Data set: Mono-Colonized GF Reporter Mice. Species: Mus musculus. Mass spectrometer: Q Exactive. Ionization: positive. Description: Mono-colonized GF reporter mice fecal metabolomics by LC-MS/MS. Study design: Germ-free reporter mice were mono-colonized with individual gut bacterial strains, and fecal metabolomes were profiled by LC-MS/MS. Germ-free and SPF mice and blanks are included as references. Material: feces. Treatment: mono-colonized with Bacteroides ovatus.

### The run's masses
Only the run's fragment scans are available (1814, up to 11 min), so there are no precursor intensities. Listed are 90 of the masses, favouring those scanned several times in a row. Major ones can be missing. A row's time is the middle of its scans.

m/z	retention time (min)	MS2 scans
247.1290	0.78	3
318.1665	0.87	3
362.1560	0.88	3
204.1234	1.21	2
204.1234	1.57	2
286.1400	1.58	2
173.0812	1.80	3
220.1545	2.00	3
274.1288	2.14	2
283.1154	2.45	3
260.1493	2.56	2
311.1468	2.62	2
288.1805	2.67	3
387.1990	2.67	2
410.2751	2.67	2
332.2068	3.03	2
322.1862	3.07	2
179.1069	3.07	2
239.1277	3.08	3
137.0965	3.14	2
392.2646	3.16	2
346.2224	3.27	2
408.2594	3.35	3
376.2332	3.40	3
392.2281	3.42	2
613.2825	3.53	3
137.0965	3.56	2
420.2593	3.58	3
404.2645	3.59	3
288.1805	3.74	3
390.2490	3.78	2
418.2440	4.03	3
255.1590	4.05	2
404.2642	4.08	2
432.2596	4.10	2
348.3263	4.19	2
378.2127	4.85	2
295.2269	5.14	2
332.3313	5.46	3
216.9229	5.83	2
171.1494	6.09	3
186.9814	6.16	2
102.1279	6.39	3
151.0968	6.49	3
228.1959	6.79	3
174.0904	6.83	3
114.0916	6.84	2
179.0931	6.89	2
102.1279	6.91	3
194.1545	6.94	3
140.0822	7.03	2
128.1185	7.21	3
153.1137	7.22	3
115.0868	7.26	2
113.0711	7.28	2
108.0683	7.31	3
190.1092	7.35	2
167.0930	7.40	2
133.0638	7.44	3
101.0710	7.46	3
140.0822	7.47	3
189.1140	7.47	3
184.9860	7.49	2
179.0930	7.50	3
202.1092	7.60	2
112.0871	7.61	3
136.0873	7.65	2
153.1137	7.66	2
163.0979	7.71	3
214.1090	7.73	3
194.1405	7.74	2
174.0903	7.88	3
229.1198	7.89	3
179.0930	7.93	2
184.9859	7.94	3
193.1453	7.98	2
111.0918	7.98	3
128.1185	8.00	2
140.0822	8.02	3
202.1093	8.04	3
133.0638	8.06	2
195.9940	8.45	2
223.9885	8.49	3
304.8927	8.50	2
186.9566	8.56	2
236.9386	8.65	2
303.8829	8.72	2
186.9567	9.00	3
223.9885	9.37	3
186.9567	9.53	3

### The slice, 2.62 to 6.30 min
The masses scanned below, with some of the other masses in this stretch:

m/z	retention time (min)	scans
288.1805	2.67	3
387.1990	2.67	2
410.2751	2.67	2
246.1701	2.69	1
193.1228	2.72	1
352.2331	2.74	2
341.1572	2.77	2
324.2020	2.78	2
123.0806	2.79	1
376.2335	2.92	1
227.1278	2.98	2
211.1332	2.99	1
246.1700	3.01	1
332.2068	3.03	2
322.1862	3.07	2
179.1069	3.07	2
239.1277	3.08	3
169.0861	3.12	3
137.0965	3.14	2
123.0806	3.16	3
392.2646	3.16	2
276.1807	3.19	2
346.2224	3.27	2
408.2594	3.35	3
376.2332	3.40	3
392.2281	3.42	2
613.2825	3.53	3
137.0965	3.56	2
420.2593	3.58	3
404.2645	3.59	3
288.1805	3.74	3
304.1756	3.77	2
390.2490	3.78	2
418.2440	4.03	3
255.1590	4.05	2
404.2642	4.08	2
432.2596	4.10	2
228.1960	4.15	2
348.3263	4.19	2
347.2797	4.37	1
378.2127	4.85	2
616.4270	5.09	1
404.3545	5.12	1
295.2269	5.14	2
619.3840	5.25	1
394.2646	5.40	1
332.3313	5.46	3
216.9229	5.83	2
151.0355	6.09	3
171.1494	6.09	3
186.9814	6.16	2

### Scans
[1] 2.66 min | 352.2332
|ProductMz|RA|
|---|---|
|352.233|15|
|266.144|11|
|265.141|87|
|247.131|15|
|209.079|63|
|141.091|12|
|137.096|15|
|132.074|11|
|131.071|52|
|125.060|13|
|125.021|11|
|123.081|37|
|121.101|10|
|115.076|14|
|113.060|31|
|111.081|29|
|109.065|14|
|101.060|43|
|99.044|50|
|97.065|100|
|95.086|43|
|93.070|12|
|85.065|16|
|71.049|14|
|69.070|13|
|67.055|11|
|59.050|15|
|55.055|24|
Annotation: Likely formula C16H30O7 ([M+NH4]+, ion C16H34NO7+). Confidence 0.92. Class: Organooxygen compounds.
Annotated peaks:
- 352.233 C16H34NO7+ precursor
- 141.091 C8H13O2+
- 137.096 C9H13O+
- 131.071 C6H11O3+
- 125.060 C7H9O2+
- 121.101 C9H13+
- 115.076 C6H11O2+
- 113.060 C6H9O2+
- 111.081 C7H11O+
- 109.065 C7H9O+
- 101.060 C5H9O2+
- 99.044 C5H7O2+
- 97.065 C6H9O+
- 95.086 C7H11+
- 93.070 C7H9+
- 85.065 C5H9O+
- 71.049 C4H7O+
- 69.070 C5H9+
- 67.055 C5H7+
- 59.050 C3H7O+
- 55.055 C4H7+

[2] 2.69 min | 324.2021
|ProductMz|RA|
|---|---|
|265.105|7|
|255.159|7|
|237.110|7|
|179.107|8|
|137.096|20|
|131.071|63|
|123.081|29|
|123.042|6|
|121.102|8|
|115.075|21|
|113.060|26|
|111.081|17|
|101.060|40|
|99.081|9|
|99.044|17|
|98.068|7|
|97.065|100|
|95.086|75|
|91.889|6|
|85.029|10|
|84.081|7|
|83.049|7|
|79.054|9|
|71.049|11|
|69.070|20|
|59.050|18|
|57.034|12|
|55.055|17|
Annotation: Likely formula C14H26O7 ([M+NH4]+, ion C14H30NO7+). Confidence 0.91.
Annotated peaks:
- 179.107 C11H15O2+
- 137.096 C9H13O+
- 131.071 C6H11O3+
- 121.102 C9H13+
- 115.075 C6H11O2+
- 113.060 C6H9O2+
- 111.081 C7H11O+
- 101.060 C5H9O2+
- 99.081 C6H11O+
- 99.044 C5H7O2+
- 97.065 C6H9O+
- 95.086 C7H11+
- 85.029 C4H5O2+
- 83.049 C5H7O+
- 79.054 C6H7+
- 71.049 C4H7O+
- 69.070 C5H9+
- 59.050 C3H7O+
- 57.034 C3H5O+
- 55.055 C4H7+

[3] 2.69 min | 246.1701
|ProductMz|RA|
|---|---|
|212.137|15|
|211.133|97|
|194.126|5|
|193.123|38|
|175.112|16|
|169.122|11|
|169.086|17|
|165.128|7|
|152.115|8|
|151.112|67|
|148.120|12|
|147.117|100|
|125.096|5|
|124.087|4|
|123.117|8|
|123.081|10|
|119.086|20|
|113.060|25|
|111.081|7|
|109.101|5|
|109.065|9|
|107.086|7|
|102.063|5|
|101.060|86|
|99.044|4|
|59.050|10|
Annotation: Ion formula C12H24NO4+; adduct and structure open. Confidence 1.00.
Annotated peaks:
- 211.133 C12H19O3+ (loss of H2O + NH3)
- 193.123 C12H17O2+ (loss of 2 H2O + NH3)
- 175.112 C12H15O+
- 169.122 C10H17O2+ (loss of C2H7NO2)
- 169.086 C9H13O3+
- 165.128 C11H17O+
- 151.112 C10H15O+
- 147.117 C11H15+
- 125.096 C8H13O+
- 123.117 C9H15+
- 119.086 C9H11+
- 113.060 C6H9O2+
- 111.081 C7H11O+
- 109.101 C8H13+
- 109.065 C7H9O+
- 107.086 C8H11+
- 101.060 C5H9O2+
- 99.044 C5H7O2+
- 59.050 C3H7O+

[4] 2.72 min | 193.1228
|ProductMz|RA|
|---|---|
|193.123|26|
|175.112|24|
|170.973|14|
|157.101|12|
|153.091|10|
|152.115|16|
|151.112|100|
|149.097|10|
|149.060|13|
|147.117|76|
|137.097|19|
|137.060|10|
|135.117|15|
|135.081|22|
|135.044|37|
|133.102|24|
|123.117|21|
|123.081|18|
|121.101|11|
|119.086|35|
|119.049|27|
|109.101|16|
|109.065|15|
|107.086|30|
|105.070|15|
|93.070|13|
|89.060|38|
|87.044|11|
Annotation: Ion formula C12H17O2+; adduct and structure open. Confidence 1.00.
Annotated peaks:
- 193.123 C12H17O2+ precursor
- 175.112 C12H15O+ (loss of H2O)
- 157.101 C12H13+ (loss of 2 H2O)
- 153.091 C9H13O2+ (loss of C3H4)
- 151.112 C10H15O+ (loss of C2H2O)
- 149.097 C10H13O+ (loss of C2H4O)
- 149.060 C9H9O2+ (loss of C3H8)
- 147.117 C11H15+ (loss of CH2O2)
- 137.097 C9H13O+ (loss of C3H4O)
- 137.060 C8H9O2+ (loss of C4H8)
- 135.117 C10H15+ (loss of C2H2O2)
- 135.081 C9H11O+ (loss of C3H6O)
- 135.044 C8H7O2+ (loss of C4H10)
- 133.102 C10H13+ (loss of C2H4O2)
- 123.117 C9H15+ (loss of C3H2O2)
- 121.101 C9H13+ (loss of C3H4O2)
- 119.086 C9H11+ (loss of C3H6O2)
- 119.049 C8H7O+ (loss of C4H10O)
- 109.101 C8H13+ (loss of C4H4O2)
- 109.065 C7H9O+ (loss of C5H8O)
- 107.086 C8H11+ (loss of C4H6O2)
- 105.070 C8H9+ (loss of C4H8O2)
- 93.070 C7H9+
- 87.044 C4H7O2+

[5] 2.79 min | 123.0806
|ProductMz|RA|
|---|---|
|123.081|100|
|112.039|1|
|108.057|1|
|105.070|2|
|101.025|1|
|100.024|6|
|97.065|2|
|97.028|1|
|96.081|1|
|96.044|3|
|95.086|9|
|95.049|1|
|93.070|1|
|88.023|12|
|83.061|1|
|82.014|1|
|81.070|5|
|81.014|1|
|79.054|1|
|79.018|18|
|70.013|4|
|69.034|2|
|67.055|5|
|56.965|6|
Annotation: Likely formula C8H10O ([M+H]+, ion C8H11O+). Confidence 0.96.
Annotated peaks:
- 105.070 C8H9+ (loss of H2O)
- 97.065 C6H9O+ (loss of C2H2)
- 95.086 C7H11+ (loss of CO)
- 95.049 C6H7O+ (loss of C2H4)
- 93.070 C7H9+ (loss of CH2O)
- 81.070 C6H9+ (loss of C2H2O)
- 79.054 C6H7+ (loss of C2H4O)
- 79.018 C5H3O+ (loss of C3H8)
- 69.034 C4H5O+ (loss of C4H6)
- 67.055 C5H7+ (loss of C3H4O)

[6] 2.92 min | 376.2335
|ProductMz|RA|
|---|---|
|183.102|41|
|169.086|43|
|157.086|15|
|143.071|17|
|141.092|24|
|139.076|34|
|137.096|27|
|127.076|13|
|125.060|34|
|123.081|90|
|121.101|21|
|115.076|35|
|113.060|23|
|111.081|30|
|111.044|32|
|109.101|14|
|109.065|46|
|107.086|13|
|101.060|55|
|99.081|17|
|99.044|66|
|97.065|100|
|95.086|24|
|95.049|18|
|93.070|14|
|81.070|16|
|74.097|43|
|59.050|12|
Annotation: Ion formula C18H34NO7+; adduct and structure open. Confidence 0.98.
Annotated peaks:
- 183.102 C10H15O3+
- 169.086 C9H13O3+
- 157.086 C8H13O3+
- 143.071 C7H11O3+
- 141.092 C8H13O2+
- 139.076 C8H11O2+
- 137.096 C9H13O+
- 127.076 C7H11O2+
- 125.060 C7H9O2+
- 121.101 C9H13+
- 115.076 C6H11O2+
- 113.060 C6H9O2+
- 111.081 C7H11O+
- 111.044 C6H7O2+
- 109.101 C8H13+
- 109.065 C7H9O+
- 107.086 C8H11+
- 101.060 C5H9O2+
- 99.081 C6H11O+
- 99.044 C5H7O2+
- 97.065 C6H9O+
- 95.086 C7H11+
- 95.049 C6H7O+
- 93.070 C7H9+
- 81.070 C6H9+
- 59.050 C3H7O+

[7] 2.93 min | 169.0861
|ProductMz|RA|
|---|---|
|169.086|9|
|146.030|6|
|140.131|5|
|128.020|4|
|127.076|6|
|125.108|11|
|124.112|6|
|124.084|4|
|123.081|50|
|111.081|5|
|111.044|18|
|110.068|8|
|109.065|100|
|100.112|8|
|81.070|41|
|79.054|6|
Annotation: Ion formula C9H13O3+; adduct and structure open. Confidence 1.00.
Annotated peaks:
- 169.086 C9H13O3+ precursor
- 127.076 C7H11O2+ (loss of C2H2O)
- 111.081 C7H11O+ (loss of C2H2O2)
- 111.044 C6H7O2+ (loss of C3H6O)
- 109.065 C7H9O+ (loss of C2H4O2)
- 81.070 C6H9+ (loss of C3H4O3)
- 79.054 C6H7+ (loss of C3H6O3)

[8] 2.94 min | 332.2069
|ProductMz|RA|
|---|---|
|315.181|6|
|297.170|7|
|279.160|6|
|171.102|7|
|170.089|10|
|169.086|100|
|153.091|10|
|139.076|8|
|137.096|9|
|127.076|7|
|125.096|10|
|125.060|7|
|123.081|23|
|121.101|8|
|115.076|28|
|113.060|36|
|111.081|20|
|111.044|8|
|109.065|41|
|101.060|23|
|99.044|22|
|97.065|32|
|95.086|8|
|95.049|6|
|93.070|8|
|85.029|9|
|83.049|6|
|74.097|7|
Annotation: Ion formula C16H30NO6+; adduct and structure open. Confidence 0.93.
Annotated peaks:
- 315.181 C16H27O6+ (loss of NH3)
- 297.170 C16H25O5+ (loss of H2O + NH3)
- 279.160 C16H23O4+ (loss of 2 H2O + NH3)
- 171.102 C9H15O3+
- 169.086 C9H13O3+
- 153.091 C9H13O2+
- 139.076 C8H11O2+
- 137.096 C9H13O+
- 127.076 C7H11O2+
- 125.096 C8H13O+
- 125.060 C7H9O2+
- 121.101 C9H13+
- 115.076 C6H11O2+
- 113.060 C6H9O2+
- 111.081 C7H11O+
- 111.044 C6H7O2+
- 109.065 C7H9O+
- 101.060 C5H9O2+
- 99.044 C5H7O2+
- 97.065 C6H9O+
- 95.086 C7H11+
- 95.049 C6H7O+
- 93.070 C7H9+
- 85.029 C4H5O2+
- 83.049 C5H7O+

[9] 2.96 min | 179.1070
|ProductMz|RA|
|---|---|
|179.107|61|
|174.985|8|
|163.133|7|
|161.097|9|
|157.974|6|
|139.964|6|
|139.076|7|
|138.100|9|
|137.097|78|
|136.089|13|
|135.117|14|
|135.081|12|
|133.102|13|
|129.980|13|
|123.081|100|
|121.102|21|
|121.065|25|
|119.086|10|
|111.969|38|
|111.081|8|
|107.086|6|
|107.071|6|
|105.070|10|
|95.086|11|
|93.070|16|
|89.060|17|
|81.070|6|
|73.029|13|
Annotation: Ion formula C11H15O2+; adduct and structure open. Confidence 1.00.
Annotated peaks:
- 179.107 C11H15O2+ precursor
- 161.097 C11H13O+ (loss of H2O)
- 139.076 C8H11O2+ (loss of C3H4)
- 137.097 C9H13O+ (loss of C2H2O)
- 136.089 C9H12O+•
- 135.117 C10H15+ (loss of CO2)
- 135.081 C9H11O+ (loss of C2H4O)
- 133.102 C10H13+ (loss of CH2O2)
- 121.102 C9H13+ (loss of C2H2O2)
- 121.065 C8H9O+ (loss of C3H6O)
- 119.086 C9H11+ (loss of C2H4O2)
- 111.081 C7H11O+ (loss of C4H4O)
- 107.086 C8H11+ (loss of C3H4O2)
- 105.070 C8H9+ (loss of C3H6O2)
- 95.086 C7H11+ (loss of C4H4O2)
- 93.070 C7H9+ (loss of C4H6O2)
- 81.070 C6H9+ (loss of C5H6O2)
- 73.029 C3H5O2+
Candidates, with the chance of each:
- 0.06 CC1=CC(=O)CC(C)(C)C1=CC=O as [M+H]+
- 0.04 Loliolide, CC1(C)CC(O)CC2(C)OC(=O)C=C12 as [M+H-H2O]+
- 0.90 other

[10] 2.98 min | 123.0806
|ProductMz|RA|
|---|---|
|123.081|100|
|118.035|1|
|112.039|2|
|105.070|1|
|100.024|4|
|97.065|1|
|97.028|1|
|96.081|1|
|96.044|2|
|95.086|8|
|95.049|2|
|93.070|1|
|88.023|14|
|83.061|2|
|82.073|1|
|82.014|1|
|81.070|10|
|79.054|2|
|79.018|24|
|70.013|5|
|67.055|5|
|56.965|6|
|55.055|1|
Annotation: Likely formula C8H10O ([M+H]+, ion C8H11O+). Confidence 0.96.
Annotated peaks:
- 105.070 C8H9+ (loss of H2O)
- 97.065 C6H9O+ (loss of C2H2)
- 95.086 C7H11+ (loss of CO)
- 95.049 C6H7O+ (loss of C2H4)
- 93.070 C7H9+ (loss of CH2O)
- 81.070 C6H9+ (loss of C2H2O)
- 79.054 C6H7+ (loss of C2H4O)
- 79.018 C5H3O+ (loss of C3H8)
- 67.055 C5H7+ (loss of C3H4O)
- 55.055 C4H7+ (loss of C4H4O)

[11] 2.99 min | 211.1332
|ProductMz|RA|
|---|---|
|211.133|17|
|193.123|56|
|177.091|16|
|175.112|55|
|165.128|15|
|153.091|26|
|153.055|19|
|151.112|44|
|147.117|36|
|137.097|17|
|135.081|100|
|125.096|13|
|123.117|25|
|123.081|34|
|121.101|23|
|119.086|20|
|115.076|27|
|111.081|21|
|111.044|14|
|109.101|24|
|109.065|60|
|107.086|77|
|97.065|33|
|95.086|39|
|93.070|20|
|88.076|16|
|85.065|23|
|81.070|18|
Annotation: Ion formula C12H19O3+; adduct and structure open. Confidence 1.00.
Annotated peaks:
- 211.133 C12H19O3+ precursor
- 193.123 C12H17O2+ (loss of H2O)
- 177.091 C11H13O2+
- 175.112 C12H15O+ (loss of 2 H2O)
- 165.128 C11H17O+ (loss of CH2O2)
- 153.091 C9H13O2+ (loss of C3H6O)
- 153.055 C8H9O3+ (loss of C4H10)
- 151.112 C10H15O+ (loss of C2H4O2)
- 147.117 C11H15+ (loss of CH2O2 + H2O)
- 137.097 C9H13O+ (loss of C3H6O2)
- 135.081 C9H11O+ (loss of C3H8O2)
- 125.096 C8H13O+ (loss of C4H6O2)
- 123.117 C9H15+ (loss of C3H4O3)
- 121.101 C9H13+ (loss of C3H6O3)
- 119.086 C9H11+ (loss of C3H8O3)
- 115.076 C6H11O2+ (loss of C6H8O)
- 111.081 C7H11O+
- 111.044 C6H7O2+
- 109.101 C8H13+
- 109.065 C7H9O+
- 107.086 C8H11+
- 97.065 C6H9O+
- 95.086 C7H11+
- 93.070 C7H9+
- 85.065 C5H9O+
- 81.070 C6H9+

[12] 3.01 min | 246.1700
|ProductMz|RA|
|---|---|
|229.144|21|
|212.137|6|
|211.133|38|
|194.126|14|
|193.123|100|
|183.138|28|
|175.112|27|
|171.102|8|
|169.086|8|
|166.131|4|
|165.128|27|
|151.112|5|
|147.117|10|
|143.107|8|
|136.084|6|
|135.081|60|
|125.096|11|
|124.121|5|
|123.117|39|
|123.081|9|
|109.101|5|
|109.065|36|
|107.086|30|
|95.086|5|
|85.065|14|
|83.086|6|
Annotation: Ion formula C12H24NO4+; adduct and structure open. Confidence 1.00.
Annotated peaks:
- 229.144 C12H21O4+ (loss of NH3)
- 211.133 C12H19O3+ (loss of H2O + NH3)
- 193.123 C12H17O2+ (loss of 2 H2O + NH3)
- 183.138 C11H19O2+ (loss of CH5NO2)
- 175.112 C12H15O+
- 171.102 C9H15O3+ (loss of C3H9NO)
- 169.086 C9H13O3+
- 165.128 C11H17O+
- 151.112 C10H15O+
- 147.117 C11H15+
- 143.107 C8H15O2+
- 135.081 C9H11O+
- 125.096 C8H13O+
- 123.117 C9H15+
- 109.101 C8H13+
- 109.065 C7H9O+
- 107.086 C8H11+
- 95.086 C7H11+
- 85.065 C5H9O+
- 83.086 C6H11+

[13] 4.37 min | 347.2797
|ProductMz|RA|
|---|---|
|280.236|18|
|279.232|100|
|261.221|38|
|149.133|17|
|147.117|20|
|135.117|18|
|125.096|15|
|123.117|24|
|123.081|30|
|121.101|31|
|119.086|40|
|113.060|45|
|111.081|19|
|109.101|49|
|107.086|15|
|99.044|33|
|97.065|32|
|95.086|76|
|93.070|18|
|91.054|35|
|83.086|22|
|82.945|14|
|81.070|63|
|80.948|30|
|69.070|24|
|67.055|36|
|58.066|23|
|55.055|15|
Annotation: Likely formula C19H38O5 ([M+H]+, ion C19H39O5+). Confidence 0.97.
Annotated peaks:
- 279.232 C18H31O2+
- 261.221 C18H29O+
- 149.133 C11H17+
- 147.117 C11H15+
- 135.117 C10H15+
- 125.096 C8H13O+
- 123.117 C9H15+
- 121.101 C9H13+
- 119.086 C9H11+
- 113.060 C6H9O2+
- 111.081 C7H11O+
- 109.101 C8H13+
- 107.086 C8H11+
- 99.044 C5H7O2+
- 97.065 C6H9O+
- 95.086 C7H11+
- 93.070 C7H9+
- 91.054 C7H7+
- 83.086 C6H11+
- 81.070 C6H9+
- 69.070 C5H9+
- 67.055 C5H7+
- 55.055 C4H7+

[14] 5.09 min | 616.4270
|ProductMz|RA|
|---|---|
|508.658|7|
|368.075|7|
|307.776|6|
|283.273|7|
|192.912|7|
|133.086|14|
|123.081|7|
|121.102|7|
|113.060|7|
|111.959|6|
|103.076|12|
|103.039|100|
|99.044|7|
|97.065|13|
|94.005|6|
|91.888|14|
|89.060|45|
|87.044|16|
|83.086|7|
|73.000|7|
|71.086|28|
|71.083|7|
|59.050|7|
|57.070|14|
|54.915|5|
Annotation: Tentative composition C29H62NO12+. Confidence 0.84. Class: Carboxylic acids and derivatives.
Annotated peaks:
- 133.086 C6H13O3+
- 121.102 C9H13+
- 113.060 C6H9O2+
- 103.076 C5H11O2+
- 103.039 C4H7O3+
- 99.044 C5H7O2+
- 97.065 C6H9O+
- 89.060 C4H9O2+
- 87.044 C4H7O2+
- 83.086 C6H11+
- 71.086 C5H11+
- 59.050 C3H7O+
- 57.070 C4H9+

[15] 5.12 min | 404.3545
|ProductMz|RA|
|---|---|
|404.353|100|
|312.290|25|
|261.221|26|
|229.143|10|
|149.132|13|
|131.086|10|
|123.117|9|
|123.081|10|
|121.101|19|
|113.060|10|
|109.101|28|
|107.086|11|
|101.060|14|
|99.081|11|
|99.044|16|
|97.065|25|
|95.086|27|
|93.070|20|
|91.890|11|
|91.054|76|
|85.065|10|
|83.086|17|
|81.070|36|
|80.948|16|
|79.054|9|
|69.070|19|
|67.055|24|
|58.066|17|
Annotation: Low-mass fragments fit 149.132 C11H17+, 131.086 C10H11+, 123.117 C9H15+, 121.101 C9H13+, 113.060 C6H9O2+, 109.101 C8H13+, 107.086 C8H11+, 101.060 C5H9O2+, 99.081 C6H11O+, 99.044 C5H7O2+, 97.065 C6H9O+, 95.086 C7H11+, 93.070 C7H9+, 91.054 C7H7+, 85.065 C5H9O+, 83.086 C6H11+, 81.070 C6H9+, 79.054 C6H7+, 69.070 C5H9+, 67.055 C5H7+, 58.066 C3H8N+. Often a marker: 91.054 (benzyl or tropylium); isomers are possible. Formula: undetermined. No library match.

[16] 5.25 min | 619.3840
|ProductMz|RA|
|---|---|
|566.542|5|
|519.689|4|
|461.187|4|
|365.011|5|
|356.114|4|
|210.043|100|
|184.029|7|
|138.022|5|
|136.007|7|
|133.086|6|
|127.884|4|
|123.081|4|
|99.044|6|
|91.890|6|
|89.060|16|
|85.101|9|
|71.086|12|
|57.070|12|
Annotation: Low-mass fragments fit 133.086 C6H13O3+, 99.044 C5H7O2+, 89.060 C4H9O2+, 85.101 C6H13+, 71.086 C5H11+, 57.070 C4H9+. Often a marker: 89.060 (polyethylene glycol unit); isomers are possible. Formula: undetermined. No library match.

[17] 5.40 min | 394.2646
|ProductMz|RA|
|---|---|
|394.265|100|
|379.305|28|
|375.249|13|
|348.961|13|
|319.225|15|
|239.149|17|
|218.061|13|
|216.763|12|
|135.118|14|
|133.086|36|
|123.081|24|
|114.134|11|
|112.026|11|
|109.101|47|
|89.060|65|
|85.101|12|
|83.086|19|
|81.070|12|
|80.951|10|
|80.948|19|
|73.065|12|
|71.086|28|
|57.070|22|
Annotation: Likely formula C21H38O5 ([M+Na]+, ion C21H38NaO5+). The selected precursor is its M+1 isotope peak. Confidence 0.88.

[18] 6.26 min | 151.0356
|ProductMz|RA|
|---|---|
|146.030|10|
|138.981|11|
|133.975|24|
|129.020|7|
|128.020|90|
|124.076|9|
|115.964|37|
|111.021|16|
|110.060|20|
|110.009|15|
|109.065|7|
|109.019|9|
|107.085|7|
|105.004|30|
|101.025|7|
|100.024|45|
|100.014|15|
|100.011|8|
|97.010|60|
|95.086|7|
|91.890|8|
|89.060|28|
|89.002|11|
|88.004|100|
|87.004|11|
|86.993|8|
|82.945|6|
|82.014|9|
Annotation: Reads as magnesium adduct ion (MgC5H7N2O2+). A better scan would help confirm this. Confidence 0.80.

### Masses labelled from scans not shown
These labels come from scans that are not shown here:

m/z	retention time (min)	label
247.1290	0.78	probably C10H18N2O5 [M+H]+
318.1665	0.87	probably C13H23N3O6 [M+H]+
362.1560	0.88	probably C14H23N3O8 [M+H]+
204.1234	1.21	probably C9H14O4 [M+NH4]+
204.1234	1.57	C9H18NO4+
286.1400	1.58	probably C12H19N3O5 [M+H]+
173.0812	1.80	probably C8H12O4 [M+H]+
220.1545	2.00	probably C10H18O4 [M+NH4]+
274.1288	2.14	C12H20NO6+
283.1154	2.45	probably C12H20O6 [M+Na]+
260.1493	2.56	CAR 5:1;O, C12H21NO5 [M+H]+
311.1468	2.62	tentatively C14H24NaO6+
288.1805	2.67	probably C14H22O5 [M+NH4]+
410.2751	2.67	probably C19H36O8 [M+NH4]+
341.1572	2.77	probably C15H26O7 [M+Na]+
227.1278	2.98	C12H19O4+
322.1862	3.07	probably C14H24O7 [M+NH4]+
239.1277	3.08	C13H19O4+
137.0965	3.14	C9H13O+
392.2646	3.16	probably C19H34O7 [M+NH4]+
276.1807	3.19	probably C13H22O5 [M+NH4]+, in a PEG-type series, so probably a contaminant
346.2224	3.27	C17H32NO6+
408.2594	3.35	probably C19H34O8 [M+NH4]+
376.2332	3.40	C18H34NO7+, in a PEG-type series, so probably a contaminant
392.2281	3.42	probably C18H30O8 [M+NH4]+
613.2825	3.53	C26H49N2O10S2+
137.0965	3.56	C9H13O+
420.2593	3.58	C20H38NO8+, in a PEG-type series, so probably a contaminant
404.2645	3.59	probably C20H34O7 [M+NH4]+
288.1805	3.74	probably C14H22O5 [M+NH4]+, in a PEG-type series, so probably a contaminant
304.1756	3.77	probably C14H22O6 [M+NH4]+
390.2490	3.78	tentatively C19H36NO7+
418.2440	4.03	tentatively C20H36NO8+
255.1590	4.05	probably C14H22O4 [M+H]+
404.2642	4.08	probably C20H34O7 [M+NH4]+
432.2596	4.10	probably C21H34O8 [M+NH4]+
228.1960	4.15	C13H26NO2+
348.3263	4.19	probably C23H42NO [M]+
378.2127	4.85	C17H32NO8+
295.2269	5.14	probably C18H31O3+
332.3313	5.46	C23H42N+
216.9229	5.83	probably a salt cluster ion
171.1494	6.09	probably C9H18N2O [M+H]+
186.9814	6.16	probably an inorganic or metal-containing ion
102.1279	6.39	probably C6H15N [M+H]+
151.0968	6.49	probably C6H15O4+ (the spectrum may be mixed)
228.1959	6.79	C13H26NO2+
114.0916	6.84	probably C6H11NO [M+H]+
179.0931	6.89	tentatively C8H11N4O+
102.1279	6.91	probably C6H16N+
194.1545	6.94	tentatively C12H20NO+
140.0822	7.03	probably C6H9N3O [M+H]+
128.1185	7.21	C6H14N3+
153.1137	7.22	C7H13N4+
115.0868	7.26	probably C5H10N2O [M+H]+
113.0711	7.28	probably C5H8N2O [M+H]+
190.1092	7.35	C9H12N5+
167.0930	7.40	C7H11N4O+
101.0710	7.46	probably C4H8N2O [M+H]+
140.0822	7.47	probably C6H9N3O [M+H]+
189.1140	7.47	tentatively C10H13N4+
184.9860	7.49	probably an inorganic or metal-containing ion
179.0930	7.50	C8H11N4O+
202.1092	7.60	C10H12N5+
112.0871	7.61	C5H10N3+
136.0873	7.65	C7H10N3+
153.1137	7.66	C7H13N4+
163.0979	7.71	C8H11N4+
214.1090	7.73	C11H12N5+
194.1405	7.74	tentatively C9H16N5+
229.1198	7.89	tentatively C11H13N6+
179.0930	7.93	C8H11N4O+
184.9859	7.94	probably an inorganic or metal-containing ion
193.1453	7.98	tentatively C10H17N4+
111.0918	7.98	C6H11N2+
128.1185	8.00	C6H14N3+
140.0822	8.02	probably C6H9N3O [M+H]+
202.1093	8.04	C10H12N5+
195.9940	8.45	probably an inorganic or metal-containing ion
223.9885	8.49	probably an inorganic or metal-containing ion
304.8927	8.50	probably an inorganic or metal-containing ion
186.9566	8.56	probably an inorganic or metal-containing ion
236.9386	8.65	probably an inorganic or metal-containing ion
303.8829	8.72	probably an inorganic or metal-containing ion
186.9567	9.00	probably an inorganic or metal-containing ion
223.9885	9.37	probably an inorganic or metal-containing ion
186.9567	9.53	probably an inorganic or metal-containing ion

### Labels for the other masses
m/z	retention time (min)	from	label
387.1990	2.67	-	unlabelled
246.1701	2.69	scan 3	C12H24NO4+
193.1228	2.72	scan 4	C12H17O2+
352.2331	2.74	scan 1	probably C16H30O7 [M+NH4]+
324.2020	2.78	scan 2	probably C14H26O7 [M+NH4]+
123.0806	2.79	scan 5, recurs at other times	probably C8H10O [M+H]+ (perhaps background, or a peak's tail)
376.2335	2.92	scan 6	C18H34NO7+, in a PEG-type series, so probably a contaminant
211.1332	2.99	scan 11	C12H19O3+
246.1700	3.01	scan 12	C12H24NO4+
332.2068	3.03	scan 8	C16H30NO6+, in a PEG-type series, so probably a contaminant
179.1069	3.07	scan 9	C11H15O2+
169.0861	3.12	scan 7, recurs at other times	C9H13O3+ (perhaps background, or a peak's tail)
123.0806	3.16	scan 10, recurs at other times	probably C8H10O [M+H]+ (perhaps background, or a peak's tail)
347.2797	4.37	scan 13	probably C19H38O5 [M+H]+
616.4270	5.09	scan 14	tentatively C29H62NO12+
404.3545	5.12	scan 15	unlabelled
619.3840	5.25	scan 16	unlabelled
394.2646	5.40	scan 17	perhaps an isotope peak of C21H38NaO5+
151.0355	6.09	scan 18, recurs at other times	probably a magnesium adduct ion (perhaps background, or a peak's tail)
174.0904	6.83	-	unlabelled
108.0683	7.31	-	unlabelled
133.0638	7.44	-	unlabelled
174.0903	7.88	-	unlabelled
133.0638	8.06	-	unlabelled